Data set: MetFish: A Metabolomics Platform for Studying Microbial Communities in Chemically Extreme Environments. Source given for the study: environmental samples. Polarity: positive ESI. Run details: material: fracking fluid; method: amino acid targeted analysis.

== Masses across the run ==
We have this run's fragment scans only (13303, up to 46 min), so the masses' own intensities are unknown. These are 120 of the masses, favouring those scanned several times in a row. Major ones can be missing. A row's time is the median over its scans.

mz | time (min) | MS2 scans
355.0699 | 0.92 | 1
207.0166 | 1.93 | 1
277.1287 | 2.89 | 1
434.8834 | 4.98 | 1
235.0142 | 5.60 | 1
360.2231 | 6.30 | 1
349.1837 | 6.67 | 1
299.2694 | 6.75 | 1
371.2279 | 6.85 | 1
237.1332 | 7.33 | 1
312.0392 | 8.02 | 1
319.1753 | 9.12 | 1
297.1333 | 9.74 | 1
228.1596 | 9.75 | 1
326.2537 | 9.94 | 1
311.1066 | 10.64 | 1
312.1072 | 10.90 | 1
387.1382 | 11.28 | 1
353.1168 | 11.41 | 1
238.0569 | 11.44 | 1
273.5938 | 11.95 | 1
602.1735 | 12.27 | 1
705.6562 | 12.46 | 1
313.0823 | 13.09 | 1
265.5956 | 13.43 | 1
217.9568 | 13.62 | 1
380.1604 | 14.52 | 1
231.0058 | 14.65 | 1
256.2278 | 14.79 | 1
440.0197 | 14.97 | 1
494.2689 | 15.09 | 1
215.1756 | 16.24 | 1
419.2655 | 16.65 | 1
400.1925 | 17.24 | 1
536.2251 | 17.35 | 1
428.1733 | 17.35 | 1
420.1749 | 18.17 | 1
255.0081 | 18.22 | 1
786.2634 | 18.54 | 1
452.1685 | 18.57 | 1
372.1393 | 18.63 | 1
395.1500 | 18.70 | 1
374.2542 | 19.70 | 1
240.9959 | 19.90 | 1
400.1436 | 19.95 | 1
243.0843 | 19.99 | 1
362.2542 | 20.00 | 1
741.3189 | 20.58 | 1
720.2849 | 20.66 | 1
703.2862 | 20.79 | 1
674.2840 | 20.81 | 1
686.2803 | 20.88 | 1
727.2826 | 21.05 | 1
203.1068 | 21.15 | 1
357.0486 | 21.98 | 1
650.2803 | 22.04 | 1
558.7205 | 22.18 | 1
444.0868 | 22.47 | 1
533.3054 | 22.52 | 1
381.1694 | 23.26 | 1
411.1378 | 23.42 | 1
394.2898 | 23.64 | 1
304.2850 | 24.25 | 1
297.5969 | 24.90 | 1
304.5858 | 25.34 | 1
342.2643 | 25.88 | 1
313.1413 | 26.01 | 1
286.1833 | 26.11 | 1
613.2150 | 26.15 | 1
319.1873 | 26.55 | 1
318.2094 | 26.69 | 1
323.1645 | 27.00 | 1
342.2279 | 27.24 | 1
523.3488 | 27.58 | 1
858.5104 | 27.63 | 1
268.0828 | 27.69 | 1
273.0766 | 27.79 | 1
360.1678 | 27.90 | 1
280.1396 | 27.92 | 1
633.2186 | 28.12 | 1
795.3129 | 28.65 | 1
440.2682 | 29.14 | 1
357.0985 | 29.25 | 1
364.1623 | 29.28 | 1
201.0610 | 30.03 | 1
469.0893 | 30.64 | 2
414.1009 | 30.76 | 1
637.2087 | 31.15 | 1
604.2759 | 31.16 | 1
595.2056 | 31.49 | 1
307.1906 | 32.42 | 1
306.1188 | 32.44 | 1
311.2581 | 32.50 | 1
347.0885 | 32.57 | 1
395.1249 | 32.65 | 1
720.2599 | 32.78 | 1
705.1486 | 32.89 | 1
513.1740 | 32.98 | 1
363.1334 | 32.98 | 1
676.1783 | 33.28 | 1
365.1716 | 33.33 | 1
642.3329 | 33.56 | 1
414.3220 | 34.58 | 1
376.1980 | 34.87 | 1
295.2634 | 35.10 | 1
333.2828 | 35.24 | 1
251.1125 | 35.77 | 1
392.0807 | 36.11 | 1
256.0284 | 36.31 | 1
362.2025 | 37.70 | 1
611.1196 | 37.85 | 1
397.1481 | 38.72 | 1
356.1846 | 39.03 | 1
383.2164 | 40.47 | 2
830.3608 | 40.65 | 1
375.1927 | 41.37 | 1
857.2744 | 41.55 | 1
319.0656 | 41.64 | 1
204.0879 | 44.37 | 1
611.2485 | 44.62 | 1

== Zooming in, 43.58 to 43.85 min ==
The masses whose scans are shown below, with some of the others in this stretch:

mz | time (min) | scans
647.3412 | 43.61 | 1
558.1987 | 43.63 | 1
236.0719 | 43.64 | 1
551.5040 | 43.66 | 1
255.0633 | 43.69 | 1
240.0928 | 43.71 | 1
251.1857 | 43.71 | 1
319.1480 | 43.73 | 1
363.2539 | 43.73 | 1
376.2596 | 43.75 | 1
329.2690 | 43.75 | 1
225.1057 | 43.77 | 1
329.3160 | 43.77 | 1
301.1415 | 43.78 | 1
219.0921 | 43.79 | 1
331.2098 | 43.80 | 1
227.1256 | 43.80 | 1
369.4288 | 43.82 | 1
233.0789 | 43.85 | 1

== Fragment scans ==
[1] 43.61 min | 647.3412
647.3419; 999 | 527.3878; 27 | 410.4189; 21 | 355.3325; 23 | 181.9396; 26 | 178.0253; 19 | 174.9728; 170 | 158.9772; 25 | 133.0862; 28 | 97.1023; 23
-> Tentative composition C33H52NaO11+.
Peaks: m/z 97.1023 C7H13+; m/z 133.0862 C6H13O3+; m/z 178.0253 C7H7NaO4+•; m/z 647.3419 C33H52NaO11+ (precursor)

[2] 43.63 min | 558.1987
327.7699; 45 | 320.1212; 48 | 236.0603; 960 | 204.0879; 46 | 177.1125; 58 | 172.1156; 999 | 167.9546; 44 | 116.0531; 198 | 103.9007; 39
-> Formula candidates: C25H36NO11S+, score 0.17.

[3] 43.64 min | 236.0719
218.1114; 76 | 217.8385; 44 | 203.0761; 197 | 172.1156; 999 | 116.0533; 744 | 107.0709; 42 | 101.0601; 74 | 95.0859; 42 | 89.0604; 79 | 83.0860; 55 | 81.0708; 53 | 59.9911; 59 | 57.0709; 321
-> Small ions: 101.0601 C5H9O2+, 89.0604 C4H9O2+, 83.0860 C6H11+, 81.0708 C6H9+.

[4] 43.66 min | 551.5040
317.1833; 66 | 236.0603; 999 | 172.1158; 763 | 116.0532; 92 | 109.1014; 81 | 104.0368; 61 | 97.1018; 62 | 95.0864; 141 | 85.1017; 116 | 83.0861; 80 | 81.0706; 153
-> Small ions: 109.1014 C8H13+, 97.1018 C7H13+, 95.0864 C7H11+, 85.1017 C6H13+, 83.0861 C6H11+, 81.0706 C6H9+.

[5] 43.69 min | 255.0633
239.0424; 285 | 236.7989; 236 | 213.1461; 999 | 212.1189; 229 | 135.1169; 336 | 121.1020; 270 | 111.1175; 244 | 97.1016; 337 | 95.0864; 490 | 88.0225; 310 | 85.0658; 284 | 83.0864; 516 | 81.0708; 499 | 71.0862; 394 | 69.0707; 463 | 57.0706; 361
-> Small ions: 97.1016 C7H13+, 95.0864 C7H11+, 85.0658 C5H9O+, 83.0864 C6H11+, 81.0708 C6H9+, 71.0862 C5H11+, 69.0707 C5H9+, 57.0706 C4H9+.

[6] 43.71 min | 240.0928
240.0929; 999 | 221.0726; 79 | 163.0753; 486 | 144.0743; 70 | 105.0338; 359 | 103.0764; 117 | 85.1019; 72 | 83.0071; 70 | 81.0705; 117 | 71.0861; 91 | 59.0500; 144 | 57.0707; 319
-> Small ions: 103.0764 C5H11O2+, 59.0500 C3H7O+, 57.0707 C4H9+.

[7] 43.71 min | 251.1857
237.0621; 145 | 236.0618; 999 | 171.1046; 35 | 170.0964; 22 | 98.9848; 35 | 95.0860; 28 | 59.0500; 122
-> Tentative composition C12H27O5+. The call may need more than this one scan.

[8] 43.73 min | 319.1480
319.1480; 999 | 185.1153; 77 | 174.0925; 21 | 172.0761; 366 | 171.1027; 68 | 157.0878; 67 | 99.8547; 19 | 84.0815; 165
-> [M+H]+ of C17H22N2O2S, probably N,N-dimethyl-5-piperidin-1-ylsulfonylnaphthalen-1-amine, CN(C)c1cccc2c(S(=O)(=O)N3CCCCC3)cccc12.
Peaks: m/z 84.0815 C5H10N+ tetrahydropyridinium (piperidine type); m/z 172.0761 C11H10NO+; m/z 319.1480 C17H23N2O2S+ (precursor)
Structure candidates for C17H22N2O2S [M+H]+, most likely first: 0.71 N,N-dimethyl-5-piperidin-1-ylsulfonylnaphthalen-1-amine, CN(C)c1cccc2c(S(=O)(=O)N3CCCCC3)cccc12; 0.29 not listed

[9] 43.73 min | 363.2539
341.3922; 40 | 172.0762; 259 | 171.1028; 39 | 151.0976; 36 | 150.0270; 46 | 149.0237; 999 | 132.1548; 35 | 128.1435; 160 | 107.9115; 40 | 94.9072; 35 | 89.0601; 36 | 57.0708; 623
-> Ion C22H35O4+, likely [M+H]+ of C22H34O4; structure open. Likely class: Benzene and substituted derivatives.
Peaks: m/z 57.0708 C4H9+; m/z 149.0237 C8H5O3+
Structure candidates for C22H34O4 [M+H]+, most likely first: 0.21 Diisoheptyl phthalate, CC(C)CCCCOC(=O)c1ccccc1C(=O)OCCCCC(C)C; 0.17 Diheptyl phthalate, CCCCCCCOC(=O)c1ccccc1C(=O)OCCCCCCC; 0.62 not listed

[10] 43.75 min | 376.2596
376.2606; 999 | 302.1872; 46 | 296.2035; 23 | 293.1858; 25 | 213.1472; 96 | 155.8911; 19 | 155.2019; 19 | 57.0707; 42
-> Tentative composition C21H34N3O3+. A better scan would help confirm this.

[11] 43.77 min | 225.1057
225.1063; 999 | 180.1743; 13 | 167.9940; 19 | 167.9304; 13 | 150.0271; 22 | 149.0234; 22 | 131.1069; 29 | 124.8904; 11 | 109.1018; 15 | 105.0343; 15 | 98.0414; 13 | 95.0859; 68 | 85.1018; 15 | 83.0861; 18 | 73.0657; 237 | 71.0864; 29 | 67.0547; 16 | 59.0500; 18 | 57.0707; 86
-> Small ions: 109.1018 C8H13+, 95.0859 C7H11+, 85.1018 C6H13+, 83.0861 C6H11+, 73.0657 C4H9O+, 71.0864 C5H11+, 67.0547 C5H7+, 59.0500 C3H7O+, 57.0707 C4H9+.

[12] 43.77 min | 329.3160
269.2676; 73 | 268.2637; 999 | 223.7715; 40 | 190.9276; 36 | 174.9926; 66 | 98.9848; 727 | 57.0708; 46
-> Ion formula C19H41N2O2+; adduct and structure open.

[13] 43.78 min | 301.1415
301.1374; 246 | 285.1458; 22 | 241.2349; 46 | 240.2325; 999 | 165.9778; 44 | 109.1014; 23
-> Ion formula C16H22NaO4+; adduct and structure open. Another ion of the same compound would help confirm this.

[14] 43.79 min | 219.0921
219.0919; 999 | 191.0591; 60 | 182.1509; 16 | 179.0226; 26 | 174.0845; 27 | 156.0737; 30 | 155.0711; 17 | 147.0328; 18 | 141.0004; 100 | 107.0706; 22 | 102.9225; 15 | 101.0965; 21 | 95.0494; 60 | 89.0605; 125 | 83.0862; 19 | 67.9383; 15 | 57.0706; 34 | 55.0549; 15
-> Small ions: 89.0605 C4H9O2+, 83.0862 C6H11+, 57.0706 C4H9+, 55.0549 C4H7+. Possible markers: 89.0605 (polyethylene glycol unit).

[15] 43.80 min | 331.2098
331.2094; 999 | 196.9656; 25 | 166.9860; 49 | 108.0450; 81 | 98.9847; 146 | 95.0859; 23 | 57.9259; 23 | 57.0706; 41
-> Small ions: 108.0450 C6H6NO+, 95.0859 C7H11+, 57.0706 C4H9+.

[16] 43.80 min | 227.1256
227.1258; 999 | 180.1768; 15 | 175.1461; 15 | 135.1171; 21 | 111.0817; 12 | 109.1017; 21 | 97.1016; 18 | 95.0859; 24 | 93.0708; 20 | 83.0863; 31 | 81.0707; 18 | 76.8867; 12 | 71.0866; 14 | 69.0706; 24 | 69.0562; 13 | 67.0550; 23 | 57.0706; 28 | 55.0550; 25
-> Tentative composition C10H20NaO4+. The call may need more than this one scan.
Peaks: m/z 55.0550 C4H7+; m/z 57.0706 C4H9+; m/z 67.0550 C5H7+; m/z 69.0706 C5H9+; m/z 71.0866 C5H11+; m/z 81.0707 C6H9+; m/z 83.0863 C6H11+; m/z 93.0708 C7H9+; m/z 95.0859 C7H11+; m/z 97.1016 C7H13+; m/z 109.1017 C8H13+; m/z 111.0817 C7H11O+; m/z 135.1171 C10H15+; m/z 227.1258 C10H20NaO4+ (precursor)

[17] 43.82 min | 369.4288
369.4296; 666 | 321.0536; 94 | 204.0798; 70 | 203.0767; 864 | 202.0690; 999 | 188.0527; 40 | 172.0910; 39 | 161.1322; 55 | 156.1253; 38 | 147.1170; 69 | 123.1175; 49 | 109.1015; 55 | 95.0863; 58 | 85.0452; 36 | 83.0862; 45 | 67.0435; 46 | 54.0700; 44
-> Small ions: 147.1170 C11H15+, 109.1015 C8H13+, 95.0863 C7H11+.

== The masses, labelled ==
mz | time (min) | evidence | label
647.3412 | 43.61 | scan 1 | tentatively C33H52NaO11+
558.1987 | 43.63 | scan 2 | unlabelled
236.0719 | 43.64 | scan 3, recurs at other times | unlabelled (perhaps background, or a peak's tail)
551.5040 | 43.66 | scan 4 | unlabelled
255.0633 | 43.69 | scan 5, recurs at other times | unlabelled (perhaps background, or a peak's tail)
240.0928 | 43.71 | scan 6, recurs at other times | unlabelled (perhaps background, or a peak's tail)
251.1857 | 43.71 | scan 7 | tentatively C12H27O5+
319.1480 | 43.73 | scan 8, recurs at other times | likely N,N-dimethyl-5-piperidin-1-ylsulfonylnaphthalen-1-amine, C17H22N2O2S [M+H]+ (perhaps background, or a peak's tail)
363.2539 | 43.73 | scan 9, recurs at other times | probably C22H34O4 [M+H]+ (perhaps background, or a peak's tail)
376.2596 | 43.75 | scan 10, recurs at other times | tentatively C21H34N3O3+ (perhaps background, or a peak's tail)
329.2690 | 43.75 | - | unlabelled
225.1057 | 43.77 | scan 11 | unlabelled
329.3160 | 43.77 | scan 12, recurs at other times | probably C19H41N2O2+ (perhaps background, or a peak's tail)
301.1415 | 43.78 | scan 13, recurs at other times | probably C16H22NaO4+ (perhaps background, or a peak's tail)
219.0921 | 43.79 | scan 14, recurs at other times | unlabelled (perhaps background, or a peak's tail)
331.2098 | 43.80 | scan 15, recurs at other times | unlabelled (perhaps background, or a peak's tail)
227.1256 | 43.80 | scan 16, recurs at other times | tentatively C10H20NaO4+ (perhaps background, or a peak's tail)
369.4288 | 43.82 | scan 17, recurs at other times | unlabelled (perhaps background, or a peak's tail)
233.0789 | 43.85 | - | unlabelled